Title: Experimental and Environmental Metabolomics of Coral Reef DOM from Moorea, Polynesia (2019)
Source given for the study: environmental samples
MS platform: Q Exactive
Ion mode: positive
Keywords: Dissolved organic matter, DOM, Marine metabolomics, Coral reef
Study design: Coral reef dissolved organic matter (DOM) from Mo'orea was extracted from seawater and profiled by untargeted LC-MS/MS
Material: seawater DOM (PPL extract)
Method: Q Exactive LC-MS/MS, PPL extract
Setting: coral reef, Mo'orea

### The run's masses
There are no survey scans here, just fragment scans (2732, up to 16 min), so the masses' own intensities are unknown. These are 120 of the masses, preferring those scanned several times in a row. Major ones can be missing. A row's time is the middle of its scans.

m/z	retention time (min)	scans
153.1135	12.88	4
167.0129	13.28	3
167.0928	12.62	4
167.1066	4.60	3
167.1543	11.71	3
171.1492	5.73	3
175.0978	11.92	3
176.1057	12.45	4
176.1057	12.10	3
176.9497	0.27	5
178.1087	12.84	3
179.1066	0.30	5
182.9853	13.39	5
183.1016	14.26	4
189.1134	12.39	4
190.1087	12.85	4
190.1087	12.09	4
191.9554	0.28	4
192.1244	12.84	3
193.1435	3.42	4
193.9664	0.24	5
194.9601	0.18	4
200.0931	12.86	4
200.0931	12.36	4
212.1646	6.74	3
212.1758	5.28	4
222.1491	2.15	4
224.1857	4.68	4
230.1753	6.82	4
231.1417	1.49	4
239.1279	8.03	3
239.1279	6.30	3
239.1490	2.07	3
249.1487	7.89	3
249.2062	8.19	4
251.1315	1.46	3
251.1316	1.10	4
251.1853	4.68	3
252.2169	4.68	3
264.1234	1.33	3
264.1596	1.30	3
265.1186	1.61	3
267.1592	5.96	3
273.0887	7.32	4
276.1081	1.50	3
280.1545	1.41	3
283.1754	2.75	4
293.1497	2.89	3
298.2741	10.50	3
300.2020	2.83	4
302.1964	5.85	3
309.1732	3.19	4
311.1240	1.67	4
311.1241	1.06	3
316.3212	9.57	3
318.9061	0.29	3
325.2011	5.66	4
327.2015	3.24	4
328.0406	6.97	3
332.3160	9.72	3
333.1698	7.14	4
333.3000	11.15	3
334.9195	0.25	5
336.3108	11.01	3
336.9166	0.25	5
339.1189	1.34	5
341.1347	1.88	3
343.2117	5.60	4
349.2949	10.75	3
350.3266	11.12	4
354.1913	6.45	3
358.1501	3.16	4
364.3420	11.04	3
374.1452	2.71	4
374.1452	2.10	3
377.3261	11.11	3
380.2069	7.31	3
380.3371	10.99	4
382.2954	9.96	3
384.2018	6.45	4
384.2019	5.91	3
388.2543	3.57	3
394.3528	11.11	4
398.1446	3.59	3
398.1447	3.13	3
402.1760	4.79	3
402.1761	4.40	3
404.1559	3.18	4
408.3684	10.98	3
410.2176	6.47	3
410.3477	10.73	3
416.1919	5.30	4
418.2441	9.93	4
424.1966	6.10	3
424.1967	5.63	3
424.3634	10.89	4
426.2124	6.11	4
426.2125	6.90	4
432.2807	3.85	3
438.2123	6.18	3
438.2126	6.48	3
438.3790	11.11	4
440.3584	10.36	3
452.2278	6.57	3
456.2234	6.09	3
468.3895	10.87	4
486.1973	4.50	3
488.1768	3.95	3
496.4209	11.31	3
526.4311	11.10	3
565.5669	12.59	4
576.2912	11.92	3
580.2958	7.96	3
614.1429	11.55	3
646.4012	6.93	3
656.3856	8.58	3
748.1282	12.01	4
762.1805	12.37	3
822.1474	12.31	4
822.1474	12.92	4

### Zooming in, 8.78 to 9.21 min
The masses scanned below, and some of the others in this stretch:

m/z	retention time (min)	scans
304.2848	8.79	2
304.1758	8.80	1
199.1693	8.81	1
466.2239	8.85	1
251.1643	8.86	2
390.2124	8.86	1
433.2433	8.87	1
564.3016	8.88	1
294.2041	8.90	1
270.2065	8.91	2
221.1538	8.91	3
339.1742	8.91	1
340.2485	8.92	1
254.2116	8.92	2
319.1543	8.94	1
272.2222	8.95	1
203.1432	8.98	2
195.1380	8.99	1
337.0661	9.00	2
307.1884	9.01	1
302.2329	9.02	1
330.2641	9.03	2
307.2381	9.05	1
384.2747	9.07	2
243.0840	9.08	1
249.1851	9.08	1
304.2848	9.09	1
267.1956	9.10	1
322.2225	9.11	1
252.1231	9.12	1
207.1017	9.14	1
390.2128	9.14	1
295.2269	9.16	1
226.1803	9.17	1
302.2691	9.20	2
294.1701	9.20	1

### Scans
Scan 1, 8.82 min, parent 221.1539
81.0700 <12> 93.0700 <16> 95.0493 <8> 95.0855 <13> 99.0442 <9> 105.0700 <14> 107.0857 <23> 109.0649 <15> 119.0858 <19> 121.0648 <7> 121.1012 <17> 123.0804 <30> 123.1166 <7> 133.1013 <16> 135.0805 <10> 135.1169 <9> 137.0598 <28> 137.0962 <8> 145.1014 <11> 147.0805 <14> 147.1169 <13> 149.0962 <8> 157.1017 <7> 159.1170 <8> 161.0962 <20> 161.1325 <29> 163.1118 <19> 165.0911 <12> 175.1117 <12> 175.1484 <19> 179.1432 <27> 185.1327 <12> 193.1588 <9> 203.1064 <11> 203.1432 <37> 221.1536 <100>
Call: Composition C14H21O2+; not identified further.
Assigned peaks: 81.0700 C6H9+; 93.0700 C7H9+; 95.0493 C6H7O+; 95.0855 C7H11+; 99.0442 C5H7O2+; 105.0700 C8H9+; 107.0857 C8H11+; 109.0649 C7H9O+; 119.0858 C9H11+; 121.0648 C8H9O+; 121.1012 C9H13+; 123.0804 C8H11O+ loss of C6H10O; 123.1166 C9H15+ loss of C5H6O2; 133.1013 C10H13+ loss of C4H8O2; 135.0805 C9H11O+ loss of C5H10O; 135.1169 C10H15+ loss of C4H6O2; 137.0598 C8H9O2+ loss of C6H12; 137.0962 C9H13O+ loss of C5H8O; 145.1014 C11H13+ loss of C3H8O2; 147.0805 C10H11O+ loss of C4H10O; 147.1169 C11H15+ loss of C3H6O2; 149.0962 C10H13O+ loss of C4H8O; 157.1017 C12H13+; 159.1170 C12H15+ loss of C2H6O2; 161.0962 C11H13O+ loss of C3H8O; 161.1325 C12H17+ loss of C2H4O2; 163.1118 C11H15O+ loss of C3H6O; 165.0911 C10H13O2+ loss of C4H8; 175.1117 C12H15O+ loss of C2H6O; 175.1484 C13H19+ loss of CH2O2; 179.1432 C12H19O+ loss of C2H2O; 185.1327 C14H17+ loss of 2 H2O; 193.1588 C13H21O+ loss of CO; 203.1432 C14H19O+ loss of H2O; 221.1536 C14H21O2+ precursor

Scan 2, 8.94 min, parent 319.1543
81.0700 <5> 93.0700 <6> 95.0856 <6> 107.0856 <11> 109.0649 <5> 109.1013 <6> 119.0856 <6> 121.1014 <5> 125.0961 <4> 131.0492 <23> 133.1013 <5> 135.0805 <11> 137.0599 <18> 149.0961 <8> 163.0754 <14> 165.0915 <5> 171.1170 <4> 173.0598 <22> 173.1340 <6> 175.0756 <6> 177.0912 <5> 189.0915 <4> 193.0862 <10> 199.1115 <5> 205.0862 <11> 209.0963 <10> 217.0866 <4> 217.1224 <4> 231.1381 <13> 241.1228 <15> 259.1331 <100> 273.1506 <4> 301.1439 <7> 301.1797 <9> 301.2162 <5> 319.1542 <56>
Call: Composition C18H23O5+; not identified further.
Assigned peaks: 81.0700 C6H9+; 93.0700 C7H9+; 95.0856 C7H11+; 107.0856 C8H11+; 109.0649 C7H9O+; 109.1013 C8H13+; 119.0856 C9H11+; 121.1014 C9H13+; 125.0961 C8H13O+; 131.0492 C9H7O+; 133.1013 C10H13+; 135.0805 C9H11O+; 137.0599 C8H9O2+; 149.0961 C10H13O+; 163.0754 C10H11O2+; 165.0915 C10H13O2+; 171.1170 C13H15+; 173.0598 C11H9O2+; 175.0756 C11H11O2+; 177.0912 C11H13O2+; 193.0862 C11H13O3+; 199.1115 C14H15O+; 205.0862 C12H13O3+; 209.0963 C15H13O+; 217.0866 C13H13O3+; 217.1224 C14H17O2+; 231.1381 C15H19O2+ loss of C3H4O3; 241.1228 C16H17O2+ loss of C2H6O3; 259.1331 C16H19O3+ loss of C2H4O2; 301.1439 C18H21O4+ loss of H2O; 319.1542 C18H23O5+ precursor

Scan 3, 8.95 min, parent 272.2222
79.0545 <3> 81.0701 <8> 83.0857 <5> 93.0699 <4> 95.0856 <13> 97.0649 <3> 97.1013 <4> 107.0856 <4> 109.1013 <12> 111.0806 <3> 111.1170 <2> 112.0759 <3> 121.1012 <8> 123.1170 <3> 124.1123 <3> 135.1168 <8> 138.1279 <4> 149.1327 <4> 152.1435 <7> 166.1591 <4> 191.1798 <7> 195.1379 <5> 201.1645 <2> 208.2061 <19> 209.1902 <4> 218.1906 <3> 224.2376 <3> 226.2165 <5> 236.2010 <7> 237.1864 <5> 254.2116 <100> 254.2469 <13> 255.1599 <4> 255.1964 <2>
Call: Likely formula C15H29NO3 ([M+H]+, ion C15H30NO3+).
Assigned peaks: 81.0701 C6H9+; 83.0857 C6H11+; 93.0699 C7H9+; 95.0856 C7H11+; 97.1013 C7H13+; 107.0856 C8H11+; 109.1013 C8H13+; 121.1012 C9H13+; 135.1168 C10H15+; 138.1279 C9H16N+; 149.1327 C11H17+; 152.1435 C10H18N+; 191.1798 C14H23+; 195.1379 C12H19O2+; 208.2061 C14H26N+ loss of CH2O2 + H2O; 209.1902 C14H25O+ loss of CH5NO2; 226.2165 C14H28NO+ loss of CH2O2; 236.2010 C15H26NO+ loss of 2 H2O; 254.2116 C15H28NO2+ loss of H2O
Ranked candidates for C15H29NO3 [M+H]+: 16% 15-amino-15-oxopentadecanoic acid, NC(=O)CCCCCCCCCCCCCC(=O)O (in silico); 84% not listed

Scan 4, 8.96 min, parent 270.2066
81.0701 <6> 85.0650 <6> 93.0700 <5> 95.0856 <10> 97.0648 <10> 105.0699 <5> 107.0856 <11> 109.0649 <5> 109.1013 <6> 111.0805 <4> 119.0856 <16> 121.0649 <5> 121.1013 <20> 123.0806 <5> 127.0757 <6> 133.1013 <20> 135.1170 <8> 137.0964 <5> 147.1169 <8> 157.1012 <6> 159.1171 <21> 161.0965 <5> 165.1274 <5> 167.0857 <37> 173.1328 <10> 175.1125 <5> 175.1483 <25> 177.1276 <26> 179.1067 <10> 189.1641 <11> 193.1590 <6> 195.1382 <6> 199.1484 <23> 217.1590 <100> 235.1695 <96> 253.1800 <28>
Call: Likely formula C15H24O3 ([M+NH4]+, ion C15H28NO3+).
Assigned peaks: 81.0701 C6H9+; 85.0650 C5H9O+; 93.0700 C7H9+; 95.0856 C7H11+; 97.0648 C6H9O+; 105.0699 C8H9+; 107.0856 C8H11+; 109.0649 C7H9O+; 109.1013 C8H13+; 111.0805 C7H11O+; 119.0856 C9H11+; 121.0649 C8H9O+; 121.1013 C9H13+; 123.0806 C8H11O+; 127.0757 C7H11O2+; 133.1013 C10H13+; 135.1170 C10H15+; 137.0964 C9H13O+; 147.1169 C11H15+; 157.1012 C12H13+; 159.1171 C12H15+; 165.1274 C11H17O+; 173.1328 C13H17+; 175.1125 C12H15O+; 175.1483 C13H19+; 177.1276 C12H17O+; 189.1641 C14H21+; 193.1590 C13H21O+ loss of C2H7NO2; 195.1382 C12H19O2+ loss of C3H9NO; 199.1484 C15H19+; 217.1590 C15H21O+ loss of 2 H2O + NH3; 235.1695 C15H23O2+ loss of H2O + NH3; 253.1800 C15H25O3+ loss of NH3

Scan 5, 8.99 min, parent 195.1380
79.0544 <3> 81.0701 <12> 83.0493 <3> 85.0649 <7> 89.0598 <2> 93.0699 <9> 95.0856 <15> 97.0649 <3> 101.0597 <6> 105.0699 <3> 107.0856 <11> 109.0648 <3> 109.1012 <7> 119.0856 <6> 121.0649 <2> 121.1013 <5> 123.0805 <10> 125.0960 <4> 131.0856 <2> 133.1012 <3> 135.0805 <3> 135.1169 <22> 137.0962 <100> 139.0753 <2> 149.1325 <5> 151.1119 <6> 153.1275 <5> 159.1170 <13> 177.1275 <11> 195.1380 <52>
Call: Composition C12H19O2+; not identified further.
Assigned peaks: 81.0701 C6H9+; 85.0649 C5H9O+; 93.0699 C7H9+; 95.0856 C7H11+; 101.0597 C5H9O2+ loss of C7H10; 107.0856 C8H11+ loss of C4H8O2; 109.1012 C8H13+ loss of C4H6O2; 119.0856 C9H11+ loss of C3H8O2; 121.1013 C9H13+ loss of C3H6O2; 123.0805 C8H11O+ loss of C4H8O; 135.1169 C10H15+ loss of C2H4O2; 137.0962 C9H13O+ loss of C3H6O; 149.1325 C11H17+ loss of CH2O2; 151.1119 C10H15O+ loss of C2H4O; 153.1275 C10H17O+ loss of C2H2O; 159.1170 C12H15+ loss of 2 H2O; 177.1275 C12H17O+ loss of H2O; 195.1380 C12H19O2+ precursor

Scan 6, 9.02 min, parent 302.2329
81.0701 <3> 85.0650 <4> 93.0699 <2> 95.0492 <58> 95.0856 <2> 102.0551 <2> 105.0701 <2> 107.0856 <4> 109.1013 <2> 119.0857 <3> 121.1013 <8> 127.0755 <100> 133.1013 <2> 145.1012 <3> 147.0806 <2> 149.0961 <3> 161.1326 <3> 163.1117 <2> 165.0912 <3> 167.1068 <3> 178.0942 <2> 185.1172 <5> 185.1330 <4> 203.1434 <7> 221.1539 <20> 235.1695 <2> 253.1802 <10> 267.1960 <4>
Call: Composition C16H32NO4+; not identified further.
Assigned peaks: 95.0492 C6H7O+; 121.1013 C9H13+; 127.0755 C7H11O2+; 185.1172 C10H17O3+; 203.1434 C14H19O+; 221.1539 C14H21O2+; 253.1802 C15H25O3+

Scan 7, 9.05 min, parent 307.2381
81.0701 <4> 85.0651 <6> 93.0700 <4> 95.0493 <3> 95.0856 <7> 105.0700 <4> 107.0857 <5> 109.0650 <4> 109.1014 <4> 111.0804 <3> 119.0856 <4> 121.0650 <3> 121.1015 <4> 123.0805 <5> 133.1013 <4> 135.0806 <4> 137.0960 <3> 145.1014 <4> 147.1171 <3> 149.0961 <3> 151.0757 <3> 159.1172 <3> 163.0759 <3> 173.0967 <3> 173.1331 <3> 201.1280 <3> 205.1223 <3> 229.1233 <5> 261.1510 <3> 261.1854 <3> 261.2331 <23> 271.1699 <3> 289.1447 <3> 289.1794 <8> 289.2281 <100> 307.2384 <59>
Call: Likely formula C18H30N2O2 ([M+H]+, ion C18H31N2O2+).
Assigned peaks: 81.0701 C6H9+; 85.0651 C5H9O+; 95.0856 C7H11+; 107.0857 C8H11+; 109.0650 C7H9O+; 109.1014 C8H13+; 119.0856 C9H11+; 123.0805 C8H11O+; 145.1014 C11H13+; 261.2331 C17H29N2+ loss of CH2O2; 289.2281 C18H29N2O+ loss of H2O; 307.2384 C18H31N2O2+ precursor

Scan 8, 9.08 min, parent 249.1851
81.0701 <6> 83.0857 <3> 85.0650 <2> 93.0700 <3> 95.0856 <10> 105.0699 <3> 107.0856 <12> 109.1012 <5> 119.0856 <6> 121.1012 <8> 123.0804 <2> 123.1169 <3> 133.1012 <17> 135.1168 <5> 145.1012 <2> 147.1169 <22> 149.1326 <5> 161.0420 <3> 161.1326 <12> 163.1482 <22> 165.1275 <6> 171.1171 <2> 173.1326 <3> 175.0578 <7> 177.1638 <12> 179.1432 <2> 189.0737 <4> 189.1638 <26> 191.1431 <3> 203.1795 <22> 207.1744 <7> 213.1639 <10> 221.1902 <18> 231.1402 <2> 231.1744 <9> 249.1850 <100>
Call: Composition C16H25O2+; not identified further.
Assigned peaks: 81.0701 C6H9+; 83.0857 C6H11+; 85.0650 C5H9O+; 93.0700 C7H9+; 95.0856 C7H11+; 105.0699 C8H9+; 107.0856 C8H11+; 109.1012 C8H13+; 119.0856 C9H11+; 121.1012 C9H13+; 123.0804 C8H11O+; 123.1169 C9H15+; 133.1012 C10H13+; 135.1168 C10H15+; 145.1012 C11H13+; 147.1169 C11H15+; 149.1326 C11H17+; 161.1326 C12H17+ loss of C4H8O2; 163.1482 C12H19+ loss of C4H6O2; 165.1275 C11H17O+ loss of C5H8O; 171.1171 C13H15+; 173.1326 C13H17+ loss of C3H8O2; 177.1638 C13H21+ loss of C3H4O2; 179.1432 C12H19O+ loss of C4H6O; 189.1638 C14H21+ loss of C2H4O2; 191.1431 C13H19O+ loss of C3H6O; 203.1795 C15H23+ loss of CH2O2; 207.1744 C14H23O+ loss of C2H2O; 213.1639 C16H21+ loss of 2 H2O; 221.1902 C15H25O+ loss of CO; 231.1744 C16H23O+ loss of H2O; 249.1850 C16H25O2+ precursor

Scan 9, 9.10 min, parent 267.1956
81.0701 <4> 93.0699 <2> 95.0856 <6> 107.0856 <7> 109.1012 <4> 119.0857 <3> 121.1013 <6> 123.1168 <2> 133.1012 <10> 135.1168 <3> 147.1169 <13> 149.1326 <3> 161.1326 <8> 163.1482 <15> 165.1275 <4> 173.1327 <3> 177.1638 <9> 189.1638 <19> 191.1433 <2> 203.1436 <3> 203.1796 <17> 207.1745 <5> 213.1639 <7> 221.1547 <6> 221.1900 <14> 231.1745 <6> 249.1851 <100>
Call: Likely formula C16H26O3 ([M+H]+, ion C16H27O3+).
Assigned peaks: 95.0856 C7H11+; 107.0856 C8H11+; 121.1013 C9H13+; 133.1012 C10H13+; 147.1169 C11H15+; 161.1326 C12H17+; 163.1482 C12H19+; 165.1275 C11H17O+; 177.1638 C13H21+ loss of C3H6O3; 189.1638 C14H21+ loss of C2H6O3; 203.1796 C15H23+ loss of CH2O2 + H2O; 207.1745 C14H23O+ loss of C2H4O2; 213.1639 C16H21+ loss of 3 H2O; 221.1547 C14H21O2+ loss of C2H6O; 221.1900 C15H25O+ loss of CH2O2; 231.1745 C16H23O+ loss of 2 H2O; 249.1851 C16H25O2+ loss of H2O

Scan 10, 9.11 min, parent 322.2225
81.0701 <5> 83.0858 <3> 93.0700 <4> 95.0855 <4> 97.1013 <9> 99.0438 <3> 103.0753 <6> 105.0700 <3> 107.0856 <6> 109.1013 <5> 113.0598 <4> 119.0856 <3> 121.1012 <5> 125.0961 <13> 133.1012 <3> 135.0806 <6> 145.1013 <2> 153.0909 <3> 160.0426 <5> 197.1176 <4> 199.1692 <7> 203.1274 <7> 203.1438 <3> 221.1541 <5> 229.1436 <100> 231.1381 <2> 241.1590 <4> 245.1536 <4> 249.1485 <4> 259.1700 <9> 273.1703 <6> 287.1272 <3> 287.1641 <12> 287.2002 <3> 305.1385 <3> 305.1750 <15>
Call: Likely formula C15H28O6 ([M+NH4]+, ion C15H32NO6+).
Assigned peaks: 81.0701 C6H9+; 95.0855 C7H11+; 97.1013 C7H13+; 103.0753 C5H11O2+; 107.0856 C8H11+; 109.1013 C8H13+; 121.1012 C9H13+; 125.0961 C8H13O+; 135.0806 C9H11O+; 199.1692 C12H23O2+; 203.1274 C10H19O4+; 221.1541 C14H21O2+; 229.1436 C12H21O4+; 273.1703 C14H25O5+
Ranked candidates for C15H28O6 [M+NH4]+: 9% bis(2-methoxyethyl) nonanedioate, COCCOC(=O)CCCCCCCC(=O)OCCOC; 6% COCCOCCOC(=O)CCCCCCCCC(=O)O (in silico); 4% COCCOCCOC(=O)CCCCCCCC(=O)OC (in silico); 81% not listed

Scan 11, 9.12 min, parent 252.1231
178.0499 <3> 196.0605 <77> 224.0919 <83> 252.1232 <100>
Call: Composition C13H18NO4+; not identified further.
Assigned peaks: 196.0605 C9H10NO4+ loss of C4H8; 224.0919 C11H14NO4+ loss of C2H4; 252.1232 C13H18NO4+ precursor

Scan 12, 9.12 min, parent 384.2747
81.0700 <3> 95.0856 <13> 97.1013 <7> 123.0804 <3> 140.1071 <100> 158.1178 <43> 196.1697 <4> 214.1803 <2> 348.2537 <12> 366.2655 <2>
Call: Likely formula C21H37NO5 ([M+H]+, ion C21H38NO5+).
Assigned peaks: 95.0856 C7H11+; 97.1013 C7H13+; 140.1071 C8H14NO+; 158.1178 C8H16NO2+; 348.2537 C21H34NO3+ loss of 2 H2O
Ranked candidates for C21H37NO5 [M+H]+: 12% O=C(O)CCCCCCCCCCCC(=O)NCC1CCC(C(=O)O)CC1 (in silico); 88% not listed

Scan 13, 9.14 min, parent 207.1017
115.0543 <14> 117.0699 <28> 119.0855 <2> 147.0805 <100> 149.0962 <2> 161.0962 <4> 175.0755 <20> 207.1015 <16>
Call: Composition C12H15O3+; not identified further.
Assigned peaks: 115.0543 C9H7+ loss of C3H8O3; 117.0699 C9H9+ loss of C3H6O3; 147.0805 C10H11O+ loss of C2H4O2; 175.0755 C11H11O2+ loss of CH4O; 207.1015 C12H15O3+ precursor

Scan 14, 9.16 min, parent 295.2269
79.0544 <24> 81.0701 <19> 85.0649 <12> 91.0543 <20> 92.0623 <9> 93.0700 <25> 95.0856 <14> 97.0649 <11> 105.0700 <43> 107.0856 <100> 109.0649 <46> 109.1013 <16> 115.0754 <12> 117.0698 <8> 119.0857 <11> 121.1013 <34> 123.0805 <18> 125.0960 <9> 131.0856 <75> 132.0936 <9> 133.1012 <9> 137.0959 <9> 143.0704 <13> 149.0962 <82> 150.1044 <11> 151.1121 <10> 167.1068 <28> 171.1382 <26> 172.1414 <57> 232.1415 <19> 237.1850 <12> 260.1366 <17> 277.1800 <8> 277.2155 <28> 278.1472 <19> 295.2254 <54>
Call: Composition C18H31O3+; not identified further.
Assigned peaks: 79.0544 C6H7+; 81.0701 C6H9+; 85.0649 C5H9O+; 91.0543 C7H7+; 93.0700 C7H9+; 95.0856 C7H11+; 97.0649 C6H9O+; 105.0700 C8H9+; 107.0856 C8H11+; 109.0649 C7H9O+; 109.1013 C8H13+; 115.0754 C6H11O2+; 117.0698 C9H9+; 119.0857 C9H11+; 121.1013 C9H13+; 123.0805 C8H11O+; 125.0960 C8H13O+; 131.0856 C10H11+; 133.1012 C10H13+; 137.0959 C9H13O+; 143.0704 C7H11O3+; 149.0962 C10H13O+; 150.1044 C10H14O+•; 151.1121 C10H15O+; 167.1068 C10H15O2+; 171.1382 C10H19O2+; 237.1850 C15H25O2+ loss of C3H6O; 277.2155 C18H29O2+ loss of H2O; 295.2254 C18H31O3+ precursor

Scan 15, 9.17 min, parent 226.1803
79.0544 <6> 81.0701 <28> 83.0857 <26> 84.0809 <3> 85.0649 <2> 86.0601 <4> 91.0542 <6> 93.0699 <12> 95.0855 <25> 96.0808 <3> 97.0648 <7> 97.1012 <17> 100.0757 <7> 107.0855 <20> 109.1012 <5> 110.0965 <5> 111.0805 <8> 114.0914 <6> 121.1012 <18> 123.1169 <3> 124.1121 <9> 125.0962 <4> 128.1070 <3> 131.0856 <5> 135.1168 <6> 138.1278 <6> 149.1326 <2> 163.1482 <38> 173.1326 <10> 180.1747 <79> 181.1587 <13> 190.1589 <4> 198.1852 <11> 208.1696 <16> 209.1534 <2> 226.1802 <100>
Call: Level 3: related to the [M+H-H2O]+ ion of Brassylic acid, O=C(O)CCCCCCCCCCCC(=O)O, with +HN -O (-0.9840 Da). That gives C13H24NO2+. Reads as O replaced by NH (such as acid to amide). Treat the relationship as a lead only.
Assigned peaks: 79.0544 C6H7+; 81.0701 C6H9+; 83.0857 C6H11+; 84.0809 C5H10N+; 85.0649 C5H9O+; 91.0542 C7H7+; 93.0699 C7H9+; 95.0855 C7H11+; 96.0808 C6H10N+; 97.0648 C6H9O+; 97.1012 C7H13+; 100.0757 C5H10NO+; 107.0855 C8H11+; 109.1012 C8H13+; 110.0965 C7H12N+; 111.0805 C7H11O+; 114.0914 C6H12NO+; 121.1012 C9H13+; 123.1169 C9H15+; 124.1121 C8H14N+; 125.0962 C8H13O+; 128.1070 C7H14NO+ loss of C6H10O; 131.0856 C10H11+; 135.1168 C10H15+ loss of C3H9NO2; 138.1278 C9H16N+ loss of C4H8O2; 149.1326 C11H17+ loss of C2H7NO2; 163.1482 C12H19+ loss of CH5NO2; 173.1326 C13H17+ loss of 2 H2O + NH3; 180.1747 C12H22N+ loss of CH2O2; 181.1587 C12H21O+ loss of CH3NO; 190.1589 C13H20N+ loss of 2 H2O; 208.1696 C13H22NO+ loss of H2O; 209.1534 C13H21O2+ loss of NH3; 226.1802 C13H24NO2+ precursor

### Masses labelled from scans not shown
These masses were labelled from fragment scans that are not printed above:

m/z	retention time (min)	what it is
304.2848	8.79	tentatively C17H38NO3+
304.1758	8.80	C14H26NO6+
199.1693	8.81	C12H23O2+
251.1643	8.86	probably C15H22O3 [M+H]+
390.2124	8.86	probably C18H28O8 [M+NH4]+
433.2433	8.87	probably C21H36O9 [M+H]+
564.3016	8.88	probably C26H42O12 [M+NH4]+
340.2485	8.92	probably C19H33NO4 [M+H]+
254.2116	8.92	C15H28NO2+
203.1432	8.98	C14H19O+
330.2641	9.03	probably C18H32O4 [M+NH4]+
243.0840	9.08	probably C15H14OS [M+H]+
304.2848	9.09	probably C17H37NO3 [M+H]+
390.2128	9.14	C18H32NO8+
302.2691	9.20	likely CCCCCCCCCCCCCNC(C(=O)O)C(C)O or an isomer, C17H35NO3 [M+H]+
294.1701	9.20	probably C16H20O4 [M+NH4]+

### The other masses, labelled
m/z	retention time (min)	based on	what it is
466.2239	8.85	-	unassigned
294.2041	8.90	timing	probably [M+Na]+ of the molecule that gives 272.2222 (C15H29NO3)
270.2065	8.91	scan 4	probably C15H24O3 [M+NH4]+
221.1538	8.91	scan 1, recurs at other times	C14H21O2+ (perhaps background, or a peak's tail)
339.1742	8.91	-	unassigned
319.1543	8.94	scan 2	C18H23O5+
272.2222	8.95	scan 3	probably C15H29NO3 [M+H]+
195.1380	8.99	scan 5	C12H19O2+
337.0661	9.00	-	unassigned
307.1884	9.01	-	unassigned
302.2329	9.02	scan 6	C16H32NO4+
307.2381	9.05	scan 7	probably C18H30N2O2 [M+H]+
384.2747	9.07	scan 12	probably C21H37NO5 [M+H]+
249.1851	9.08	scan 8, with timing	probably [M+H-H2O]+ of the molecule that gives 267.1956 (C16H26O3)
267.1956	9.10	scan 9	probably C16H26O3 [M+H]+
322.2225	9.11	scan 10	probably C15H28O6 [M+NH4]+
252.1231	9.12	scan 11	C13H18NO4+
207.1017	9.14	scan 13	C12H15O3+
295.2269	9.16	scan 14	C18H31O3+
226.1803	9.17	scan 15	C13H24NO2+

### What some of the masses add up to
- At 8.95 min, 2 masses probably come from one molecule, C15H29NO3: 272.2222 [M+H]+ and 294.2041 [M+Na]+.
- At 9.10 min, 2 masses probably come from one molecule, C16H26O3: 267.1956 [M+H]+ and 249.1851 [M+H-H2O]+.